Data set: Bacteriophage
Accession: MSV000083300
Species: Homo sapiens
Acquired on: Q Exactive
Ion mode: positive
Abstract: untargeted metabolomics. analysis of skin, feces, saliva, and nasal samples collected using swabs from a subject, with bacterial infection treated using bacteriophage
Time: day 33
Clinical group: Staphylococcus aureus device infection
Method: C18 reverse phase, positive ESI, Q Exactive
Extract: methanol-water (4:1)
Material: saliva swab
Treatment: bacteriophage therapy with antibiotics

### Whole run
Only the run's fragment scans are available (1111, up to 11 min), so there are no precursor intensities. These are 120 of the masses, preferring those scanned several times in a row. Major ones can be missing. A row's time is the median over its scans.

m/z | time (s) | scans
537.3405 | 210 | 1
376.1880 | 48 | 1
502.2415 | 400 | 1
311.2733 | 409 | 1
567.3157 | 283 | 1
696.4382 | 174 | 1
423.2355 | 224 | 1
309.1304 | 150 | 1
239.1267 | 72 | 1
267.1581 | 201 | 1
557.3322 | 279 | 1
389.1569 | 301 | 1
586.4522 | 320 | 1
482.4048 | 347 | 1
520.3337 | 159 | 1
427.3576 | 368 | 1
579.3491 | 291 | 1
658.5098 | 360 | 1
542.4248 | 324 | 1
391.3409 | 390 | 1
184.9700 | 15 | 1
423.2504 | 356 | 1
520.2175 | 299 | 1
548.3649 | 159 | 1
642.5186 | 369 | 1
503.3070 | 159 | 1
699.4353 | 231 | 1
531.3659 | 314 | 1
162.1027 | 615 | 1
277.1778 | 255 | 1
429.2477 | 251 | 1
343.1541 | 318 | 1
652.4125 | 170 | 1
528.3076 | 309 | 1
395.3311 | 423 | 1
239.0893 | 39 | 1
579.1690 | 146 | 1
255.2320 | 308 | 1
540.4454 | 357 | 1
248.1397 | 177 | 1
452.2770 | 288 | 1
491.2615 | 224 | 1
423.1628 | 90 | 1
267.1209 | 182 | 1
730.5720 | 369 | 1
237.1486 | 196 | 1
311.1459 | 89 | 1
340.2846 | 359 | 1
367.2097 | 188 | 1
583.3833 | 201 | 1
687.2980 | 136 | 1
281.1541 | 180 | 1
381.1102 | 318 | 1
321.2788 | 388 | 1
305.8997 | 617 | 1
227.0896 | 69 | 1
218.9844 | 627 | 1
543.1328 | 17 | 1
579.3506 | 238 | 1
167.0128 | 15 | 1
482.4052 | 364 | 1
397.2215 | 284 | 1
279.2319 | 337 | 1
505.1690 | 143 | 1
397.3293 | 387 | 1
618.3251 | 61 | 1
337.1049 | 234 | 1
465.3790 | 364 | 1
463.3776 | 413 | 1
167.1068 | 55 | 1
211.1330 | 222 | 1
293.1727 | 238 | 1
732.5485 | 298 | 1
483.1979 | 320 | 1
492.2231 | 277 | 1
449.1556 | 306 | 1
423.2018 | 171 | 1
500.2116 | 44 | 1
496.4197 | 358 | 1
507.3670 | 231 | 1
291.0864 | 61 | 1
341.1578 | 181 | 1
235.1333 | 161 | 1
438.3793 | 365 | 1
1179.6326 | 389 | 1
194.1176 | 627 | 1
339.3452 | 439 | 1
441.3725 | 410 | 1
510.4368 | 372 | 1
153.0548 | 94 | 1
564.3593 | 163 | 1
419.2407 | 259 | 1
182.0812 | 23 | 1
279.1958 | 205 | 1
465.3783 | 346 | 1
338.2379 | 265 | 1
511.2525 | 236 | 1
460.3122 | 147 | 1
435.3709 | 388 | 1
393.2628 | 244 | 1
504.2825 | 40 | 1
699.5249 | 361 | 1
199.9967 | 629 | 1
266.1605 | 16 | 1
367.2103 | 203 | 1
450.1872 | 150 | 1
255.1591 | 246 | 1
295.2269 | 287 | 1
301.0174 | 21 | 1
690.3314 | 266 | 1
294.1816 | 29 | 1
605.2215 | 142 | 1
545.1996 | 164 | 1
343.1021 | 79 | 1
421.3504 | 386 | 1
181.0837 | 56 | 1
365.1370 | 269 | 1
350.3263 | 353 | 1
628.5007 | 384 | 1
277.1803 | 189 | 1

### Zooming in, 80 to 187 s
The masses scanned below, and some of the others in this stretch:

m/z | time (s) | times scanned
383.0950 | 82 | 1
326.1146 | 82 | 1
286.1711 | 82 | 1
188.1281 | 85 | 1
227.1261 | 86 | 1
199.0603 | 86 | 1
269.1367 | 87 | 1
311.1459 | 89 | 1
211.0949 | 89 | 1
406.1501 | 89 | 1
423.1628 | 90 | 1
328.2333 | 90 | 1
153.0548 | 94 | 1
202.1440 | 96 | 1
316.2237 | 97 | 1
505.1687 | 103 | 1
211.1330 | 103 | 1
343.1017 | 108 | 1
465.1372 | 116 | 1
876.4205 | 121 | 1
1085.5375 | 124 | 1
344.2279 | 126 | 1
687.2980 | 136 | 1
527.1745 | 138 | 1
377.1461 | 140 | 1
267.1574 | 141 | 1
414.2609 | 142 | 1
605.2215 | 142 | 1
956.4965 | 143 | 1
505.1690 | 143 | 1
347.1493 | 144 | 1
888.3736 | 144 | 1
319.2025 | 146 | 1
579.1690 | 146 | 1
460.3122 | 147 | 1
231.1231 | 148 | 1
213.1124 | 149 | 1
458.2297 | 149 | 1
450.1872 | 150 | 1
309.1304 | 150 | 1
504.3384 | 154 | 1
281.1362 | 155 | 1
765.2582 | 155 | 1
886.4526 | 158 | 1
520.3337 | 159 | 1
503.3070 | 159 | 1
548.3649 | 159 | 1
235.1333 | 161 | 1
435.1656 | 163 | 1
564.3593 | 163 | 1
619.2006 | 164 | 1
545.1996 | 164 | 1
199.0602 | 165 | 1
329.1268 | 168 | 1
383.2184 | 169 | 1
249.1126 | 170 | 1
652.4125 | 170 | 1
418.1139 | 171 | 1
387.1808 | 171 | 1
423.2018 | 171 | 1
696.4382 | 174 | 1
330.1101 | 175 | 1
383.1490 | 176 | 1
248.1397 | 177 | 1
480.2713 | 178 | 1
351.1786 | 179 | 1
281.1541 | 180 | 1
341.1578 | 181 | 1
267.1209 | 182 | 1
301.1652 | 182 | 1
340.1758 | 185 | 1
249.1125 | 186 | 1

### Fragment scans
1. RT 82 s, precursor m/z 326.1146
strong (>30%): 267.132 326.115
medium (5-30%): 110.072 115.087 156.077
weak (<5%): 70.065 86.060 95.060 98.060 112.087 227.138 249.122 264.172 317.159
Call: Best ion formula, uncertain: C12H21N3NaO4S+.
Assigned peaks: 326.115 = C12H21N3NaO4S+ precursor; 267.132 = C11H20N2NaO4+ (CHNS lost); 249.122 = C11H18N2NaO3+ (CH3NOS lost); 156.077 = C6H10N3O2+; 115.087 = C5H11N2O+; 110.072 = C5H8N3+; 98.060 = C5H8NO+; 95.060 = C5H7N2+; 86.060 = C4H8NO+; 70.065 = C4H8N+

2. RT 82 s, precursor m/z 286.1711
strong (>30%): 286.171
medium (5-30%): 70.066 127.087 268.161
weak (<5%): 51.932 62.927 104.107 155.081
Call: Losses from the precursor: H2O to 268.161. Small ions: 127.087 C6H11N2O+, 70.066 C4H8N+.

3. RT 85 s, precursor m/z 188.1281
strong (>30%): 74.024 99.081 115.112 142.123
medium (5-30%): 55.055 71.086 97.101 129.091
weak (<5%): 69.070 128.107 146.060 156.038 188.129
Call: [M+H]+ of C9H17NO3; best candidate, uncertain: 2-amino-4-oxononanoic acid, CCCCCC(=O)CC(N)C(=O)O.
Assigned peaks: 188.129 = C9H18NO3+ precursor; 142.123 = C8H16NO+ (CH2O2 lost); 129.091 = C7H13O2+ (C2H5NO lost); 115.112 = C7H15O+ (C2H3NO2 lost); 99.081 = C6H11O+ (C3H7NO2 lost); 97.101 = C7H13+ (C2H5NO3 lost); 74.024 = C2H4NO2+; 71.086 = C5H11+; 55.055 = C4H7+
Possible structures for C9H17NO3 [M+H]+ (probability): 2-amino-4-oxononanoic acid, CCCCCC(=O)CC(N)C(=O)O, p=0.68; none of these, p=0.32

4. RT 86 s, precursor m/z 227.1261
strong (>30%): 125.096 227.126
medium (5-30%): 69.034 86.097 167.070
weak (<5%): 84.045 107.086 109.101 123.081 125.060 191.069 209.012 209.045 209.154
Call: Small ions: 125.096 C8H13O+, 125.060 C7H9O2+, 109.101 C8H13+, 107.086 C8H11+, 86.097 C5H12N+.

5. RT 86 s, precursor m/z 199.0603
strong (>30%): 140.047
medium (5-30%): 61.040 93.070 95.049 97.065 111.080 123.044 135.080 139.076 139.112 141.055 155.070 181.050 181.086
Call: [M+H]+ of C9H10O5; a weak lead is Syringic acid, COc1cc(C(=O)O)cc(OC)c1O or something close to it. Likely class: Benzene and substituted derivatives. A better scan would help confirm this.
Assigned peaks: 181.050 = C9H9O4+ (H2O lost); 155.070 = C8H11O3+ (CO2 lost); 141.055 = C7H9O3+ (C2H2O2 lost); 140.047 = C7H8O3+•; 123.044 = C7H7O2+ (C2H4O3 lost); 111.080 = C7H11O+ (C2O4 lost); 97.065 = C6H9O+; 95.049 = C6H7O+; 93.070 = C7H9+
Possible structures for C9H10O5 [M+H]+ (probability): Syringic acid, COc1cc(C(=O)O)cc(OC)c1O, p=0.31; 3-Hydroxy-4,5-dimethoxybenzoic acid, COc1cc(C(=O)O)cc(O)c1OC, p=0.17; none of these, p=0.52

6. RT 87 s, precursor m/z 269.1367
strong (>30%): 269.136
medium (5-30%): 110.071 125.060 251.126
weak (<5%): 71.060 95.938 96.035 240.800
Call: Best ion formula, uncertain: C12H22NaO5+. A better scan would help confirm this.

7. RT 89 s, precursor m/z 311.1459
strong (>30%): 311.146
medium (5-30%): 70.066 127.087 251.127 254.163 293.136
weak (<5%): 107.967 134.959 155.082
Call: Losses from the precursor: H2O to 293.136. Small ions: 127.087 C6H11N2O+, 70.066 C4H8N+. Tentative formulas, best first: C12H19N6O4+, score 0.16.

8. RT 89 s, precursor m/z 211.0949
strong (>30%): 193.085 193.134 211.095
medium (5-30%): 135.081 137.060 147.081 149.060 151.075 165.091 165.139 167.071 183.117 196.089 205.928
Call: Best ion formula, uncertain: C9H16NaO4+. A better scan would help confirm this.

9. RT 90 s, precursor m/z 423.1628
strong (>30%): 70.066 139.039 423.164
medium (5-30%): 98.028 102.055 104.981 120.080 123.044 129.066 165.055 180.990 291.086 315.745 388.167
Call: Small ions: 139.039 C7H7O3+, 129.066 C5H9N2O2+, 123.044 C7H7O2+, 102.055 C4H8NO2+, 70.066 C4H8N+.

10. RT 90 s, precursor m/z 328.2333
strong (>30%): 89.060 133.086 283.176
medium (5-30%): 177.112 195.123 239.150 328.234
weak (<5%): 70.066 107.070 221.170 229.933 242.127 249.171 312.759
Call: [M+NH4]+ of C14H30O7; best candidate, uncertain: CCOCCOCCOCCOCCOCCOCCO. Likely class: Organooxygen compounds.
Assigned peaks: 328.234 = C14H34NO7+ precursor; 283.176 = C12H27O7+ (C2H7N lost); 239.150 = C10H23O6+ (C4H11NO lost); 195.123 = C8H19O5+; 177.112 = C8H17O4+; 133.086 = C6H13O3+; 89.060 = C4H9O2+
Possible structures for C14H30O7 [M+NH4]+ (probability): CCOCCOCCOCCOCCOCCOCCO, p=0.63; none of these, p=0.37

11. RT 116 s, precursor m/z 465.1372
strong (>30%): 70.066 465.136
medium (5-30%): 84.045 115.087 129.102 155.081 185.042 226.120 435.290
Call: Small ions: 155.081 C7H11N2O2+, 129.102 C6H13N2O+, 115.087 C5H11N2O+, 84.045 C4H6NO+, 70.066 C4H8N+.

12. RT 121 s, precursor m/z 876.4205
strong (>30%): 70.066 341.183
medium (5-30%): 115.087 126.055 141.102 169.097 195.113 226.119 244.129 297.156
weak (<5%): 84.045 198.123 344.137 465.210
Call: Small ions: 169.097 C8H13N2O2+, 141.102 C7H13N2O+, 126.055 C6H8NO2+, 115.087 C5H11N2O+, 70.066 C4H8N+.

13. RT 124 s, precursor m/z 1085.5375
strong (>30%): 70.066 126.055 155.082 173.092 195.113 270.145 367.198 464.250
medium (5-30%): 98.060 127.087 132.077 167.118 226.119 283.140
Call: Small ions: 173.092 C7H13N2O3+, 167.118 C9H15N2O+, 155.082 C7H11N2O2+, 127.087 C6H11N2O+, 126.055 C6H8NO2+, 98.060 C5H8NO+, 70.066 C4H8N+.

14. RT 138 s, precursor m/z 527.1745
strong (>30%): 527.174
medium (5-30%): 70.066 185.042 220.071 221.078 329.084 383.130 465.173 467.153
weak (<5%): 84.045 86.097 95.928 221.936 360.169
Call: Losses from the precursor: C2H4O2 to 467.153. Small ions: 86.097 C5H12N+, 84.045 C4H6NO+, 70.066 C4H8N+.

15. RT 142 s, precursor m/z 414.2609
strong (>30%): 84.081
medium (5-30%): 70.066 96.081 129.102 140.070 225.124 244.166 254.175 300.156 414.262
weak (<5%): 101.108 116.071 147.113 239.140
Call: Small ions: 140.070 C7H10NO2+, 129.102 C6H13N2O+, 96.081 C6H10N+, 84.081 C5H10N+, 70.066 C4H8N+. Tentative formulas, best first: C20H36N3O6+, score 0.09.

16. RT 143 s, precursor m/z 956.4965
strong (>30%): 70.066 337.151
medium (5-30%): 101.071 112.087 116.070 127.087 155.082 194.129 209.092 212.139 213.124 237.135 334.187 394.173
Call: Small ions: 155.082 C7H11N2O2+, 127.087 C6H11N2O+, 116.070 C5H10NO2+, 112.087 C5H10N3+, 101.071 C4H9N2O+, 70.066 C4H8N+.

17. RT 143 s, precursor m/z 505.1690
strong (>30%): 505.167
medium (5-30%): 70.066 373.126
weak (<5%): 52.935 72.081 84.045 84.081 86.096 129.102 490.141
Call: Losses from the precursor: C5H8O4 to 373.126. Small ions: 129.102 C6H13N2O+, 86.096 C5H12N+, 84.081 C5H10N+, 84.045 C4H6NO+, 72.081 C4H10N+, 70.066 C4H8N+.

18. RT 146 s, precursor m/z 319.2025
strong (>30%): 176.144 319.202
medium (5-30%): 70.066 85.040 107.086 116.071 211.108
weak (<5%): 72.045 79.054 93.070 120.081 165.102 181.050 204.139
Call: Best ion formula, uncertain: C18H27N2O3+.
Assigned peaks: 319.202 = C18H27N2O3+ precursor; 211.108 = C10H15N2O3+; 204.139 = C13H18NO+; 176.144 = C12H18N+; 165.102 = C9H13N2O+; 120.081 = C8H10N+; 116.071 = C5H10NO2+; 107.086 = C8H11+; 93.070 = C7H9+; 85.040 = C3H5N2O+; 79.054 = C6H7+; 72.045 = C3H6NO+; 70.066 = C4H8N+
Possible structures for C18H26N2O3 [M+H]+ (probability): CC(C)(C)c1ccc(CC(N)C(=O)N2CCCC2C(=O)O)cc1 (in silico), p=0.11; none of these, p=0.89

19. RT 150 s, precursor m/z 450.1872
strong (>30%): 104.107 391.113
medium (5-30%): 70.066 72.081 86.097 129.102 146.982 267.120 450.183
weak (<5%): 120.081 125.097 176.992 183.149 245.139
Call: Tentatively the lipid LPC 9:1;O2 (C17H34NO9P, [M+Na]+).
Assigned peaks: 450.183 = C17H34NNaO9P+ precursor; 391.113 = C14H25NaO9P+ (C3H9N lost); 267.120 = C12H20NaO5+; 146.982 = C2H5NaO4P+; 104.107 = C5H14NO+; 86.097 = C5H12N+; 72.081 = C4H10N+; 70.066 = C4H8N+

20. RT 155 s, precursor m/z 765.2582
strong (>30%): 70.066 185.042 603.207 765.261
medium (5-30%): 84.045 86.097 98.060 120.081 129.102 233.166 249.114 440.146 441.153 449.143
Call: Losses from the precursor: C6H10O5 to 603.207. Small ions: 129.102 C6H13N2O+, 120.081 C8H10N+, 98.060 C5H8NO+, 86.097 C5H12N+, 84.045 C4H6NO+, 70.066 C4H8N+.

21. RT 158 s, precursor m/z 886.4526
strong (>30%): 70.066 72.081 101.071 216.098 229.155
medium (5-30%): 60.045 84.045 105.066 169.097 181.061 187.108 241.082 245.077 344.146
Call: Small ions: 169.097 C8H13N2O2+, 105.066 C3H9N2O2+, 101.071 C4H9N2O+, 84.045 C4H6NO+, 72.081 C4H10N+, 70.066 C4H8N+, 60.045 C2H6NO+.

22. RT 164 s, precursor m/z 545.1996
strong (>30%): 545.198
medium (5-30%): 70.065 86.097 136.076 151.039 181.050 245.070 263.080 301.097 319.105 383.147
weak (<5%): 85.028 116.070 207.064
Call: Losses from the precursor: C6H10O5 to 383.147. Small ions: 136.076 C8H10NO+, 116.070 C5H10NO2+, 86.097 C5H12N+, 85.028 C4H5O2+, 70.065 C4H8N+.

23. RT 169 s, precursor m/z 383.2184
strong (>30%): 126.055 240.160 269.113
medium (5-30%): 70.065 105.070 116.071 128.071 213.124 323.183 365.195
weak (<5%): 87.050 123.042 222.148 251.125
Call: Tentative formulas, best first: C19H31N2O6+, score 0.79. If right, neutral C19H30N2O6, [M+H]+. Under C19H31N2O6+: assigned product ions: 269.113 C12H17N2O5+, 240.160 C13H22NO3+, 222.148 C13H20NO2+, 213.124 C10H17N2O3+, 128.071 C6H10NO2+, 126.055 C6H8NO2+, 116.071 C5H10NO2+, 105.070 C8H9+, 70.065 C4H8N+.

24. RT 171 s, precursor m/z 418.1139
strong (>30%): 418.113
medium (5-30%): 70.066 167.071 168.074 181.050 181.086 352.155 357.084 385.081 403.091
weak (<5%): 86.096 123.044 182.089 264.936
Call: C20H20NO9+; most likely C20H19NO9 as [M+H]+. No structure assigned. A better scan would help confirm this.
Assigned peaks: 418.113 = C20H20NO9+ precursor; 403.091 = C19H17NO9+•; 385.081 = C19H15NO8+•; 357.084 = C18H15NO7+•; 181.086 = C10H13O3+; 181.050 = C9H9O4+; 167.071 = C9H11O3+; 123.044 = C7H7O2+; 86.096 = C5H12N+; 70.066 = C4H8N+

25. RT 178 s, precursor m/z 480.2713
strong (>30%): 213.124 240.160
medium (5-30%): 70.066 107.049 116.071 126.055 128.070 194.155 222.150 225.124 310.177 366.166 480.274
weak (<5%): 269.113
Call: Small ions: 128.070 C6H10NO2+, 126.055 C6H8NO2+, 116.071 C5H10NO2+, 107.049 C7H7O+, 70.066 C4H8N+. Tentative formulas, best first: C24H38N3O7+, score 0.16.

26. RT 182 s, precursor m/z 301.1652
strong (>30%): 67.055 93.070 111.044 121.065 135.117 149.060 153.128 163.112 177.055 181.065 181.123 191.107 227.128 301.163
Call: Best ion formula, uncertain: C15H25O6+.
Assigned peaks: 301.163 = C15H25O6+ precursor; 227.128 = C12H19O4+ (C3H6O2 lost); 191.107 = C12H15O2+; 181.123 = C11H17O2+; 163.112 = C11H15O+; 153.128 = C10H17O+; 149.060 = C9H9O2+; 135.117 = C10H15+; 121.065 = C8H9O+; 111.044 = C6H7O2+; 93.070 = C7H9+; 67.055 = C5H7+

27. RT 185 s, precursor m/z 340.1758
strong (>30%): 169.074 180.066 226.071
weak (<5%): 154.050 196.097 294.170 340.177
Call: C17H26NO6+; most likely C17H25NO6 as [M+H]+. No structure assigned.
Assigned peaks: 340.177 = C17H26NO6+ precursor; 226.071 = C10H12NO5+; 180.066 = C9H10NO3+; 169.074 = C8H11NO3+•; 154.050 = C7H8NO3+

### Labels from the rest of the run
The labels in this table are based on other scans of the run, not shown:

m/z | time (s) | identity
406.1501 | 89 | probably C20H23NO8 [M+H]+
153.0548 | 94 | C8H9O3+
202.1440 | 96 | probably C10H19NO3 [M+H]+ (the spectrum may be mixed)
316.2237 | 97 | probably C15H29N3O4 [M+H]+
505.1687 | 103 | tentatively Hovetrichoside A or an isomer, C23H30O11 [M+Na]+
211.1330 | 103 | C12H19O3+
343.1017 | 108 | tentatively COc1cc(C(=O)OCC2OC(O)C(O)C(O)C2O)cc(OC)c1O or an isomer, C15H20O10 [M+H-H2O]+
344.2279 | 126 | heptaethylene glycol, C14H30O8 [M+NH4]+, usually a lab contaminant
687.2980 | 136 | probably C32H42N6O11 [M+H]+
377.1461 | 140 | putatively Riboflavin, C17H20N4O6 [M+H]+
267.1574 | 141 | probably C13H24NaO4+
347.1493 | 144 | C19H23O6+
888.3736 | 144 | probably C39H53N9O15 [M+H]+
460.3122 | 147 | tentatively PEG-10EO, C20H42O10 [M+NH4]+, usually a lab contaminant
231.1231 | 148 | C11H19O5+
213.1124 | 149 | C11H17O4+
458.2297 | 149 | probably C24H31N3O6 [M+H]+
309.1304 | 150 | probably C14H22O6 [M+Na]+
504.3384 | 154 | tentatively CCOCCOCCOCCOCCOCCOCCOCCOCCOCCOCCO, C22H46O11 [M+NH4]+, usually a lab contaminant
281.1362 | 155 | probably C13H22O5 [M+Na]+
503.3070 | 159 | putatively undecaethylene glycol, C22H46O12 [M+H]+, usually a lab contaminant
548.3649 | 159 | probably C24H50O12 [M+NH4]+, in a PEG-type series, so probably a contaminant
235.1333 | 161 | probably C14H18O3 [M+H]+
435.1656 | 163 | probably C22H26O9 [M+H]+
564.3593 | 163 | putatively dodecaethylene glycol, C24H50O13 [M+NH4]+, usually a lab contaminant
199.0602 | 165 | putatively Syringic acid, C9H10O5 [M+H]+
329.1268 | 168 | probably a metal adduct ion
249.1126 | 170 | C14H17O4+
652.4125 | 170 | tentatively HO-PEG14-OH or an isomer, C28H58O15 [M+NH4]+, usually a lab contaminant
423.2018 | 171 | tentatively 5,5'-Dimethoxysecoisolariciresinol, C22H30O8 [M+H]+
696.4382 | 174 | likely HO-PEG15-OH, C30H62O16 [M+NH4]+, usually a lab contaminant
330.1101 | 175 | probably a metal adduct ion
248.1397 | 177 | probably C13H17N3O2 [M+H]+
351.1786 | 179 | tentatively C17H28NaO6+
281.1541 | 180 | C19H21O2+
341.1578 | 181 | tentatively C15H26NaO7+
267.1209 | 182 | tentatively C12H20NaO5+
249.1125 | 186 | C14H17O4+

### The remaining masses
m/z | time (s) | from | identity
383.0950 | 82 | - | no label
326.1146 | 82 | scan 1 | tentatively C12H21N3NaO4S+
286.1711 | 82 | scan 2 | no label
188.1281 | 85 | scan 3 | tentatively 2-amino-4-oxononanoic acid, C9H17NO3 [M+H]+
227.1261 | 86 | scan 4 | no label
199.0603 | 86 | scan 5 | tentatively Syringic acid or an isomer, C9H10O5 [M+H]+
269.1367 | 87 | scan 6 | tentatively C12H22NaO5+
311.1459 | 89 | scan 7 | no label
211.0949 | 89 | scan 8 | tentatively C9H16NaO4+
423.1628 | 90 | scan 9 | no label
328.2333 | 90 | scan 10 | tentatively CCOCCOCCOCCOCCOCCOCCO, C14H30O7 [M+NH4]+, usually a lab contaminant
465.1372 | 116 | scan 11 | no label
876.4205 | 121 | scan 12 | no label
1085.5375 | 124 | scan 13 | no label
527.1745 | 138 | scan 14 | no label
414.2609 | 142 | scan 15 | no label
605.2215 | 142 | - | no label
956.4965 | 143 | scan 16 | no label
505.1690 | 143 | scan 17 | no label
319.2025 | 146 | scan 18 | tentatively C18H27N2O3+
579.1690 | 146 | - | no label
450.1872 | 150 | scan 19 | tentatively LPC 9:1;O2, C17H34NO9P [M+Na]+
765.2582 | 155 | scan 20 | no label
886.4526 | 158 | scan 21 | no label
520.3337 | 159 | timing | probably [M+NH4]+ of the molecule that gives 503.3070 (putatively undecaethylene glycol), usually a lab contaminant
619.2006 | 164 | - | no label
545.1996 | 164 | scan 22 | no label
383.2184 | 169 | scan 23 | no label
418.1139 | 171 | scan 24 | probably C20H19NO9 [M+H]+
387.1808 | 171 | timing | probably [M+H-2H2O]+ of the molecule that gives 423.2018 (tentatively 5,5'-Dimethoxysecoisolariciresinol)
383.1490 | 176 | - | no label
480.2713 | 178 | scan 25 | no label
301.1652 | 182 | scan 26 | tentatively C15H25O6+
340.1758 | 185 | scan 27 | probably C17H25NO6 [M+H]+

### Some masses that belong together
- At 159 s, 2 masses probably come from one molecule, putatively undecaethylene glycol (C22H46O12), usually a lab contaminant: 503.3070 [M+H]+ and 520.3337 [M+NH4]+.
- At 171 s, 2 masses probably come from one molecule, tentatively 5,5'-Dimethoxysecoisolariciresinol (C22H30O8): 423.2018 [M+H]+ and 387.1808 [M+H-2H2O]+.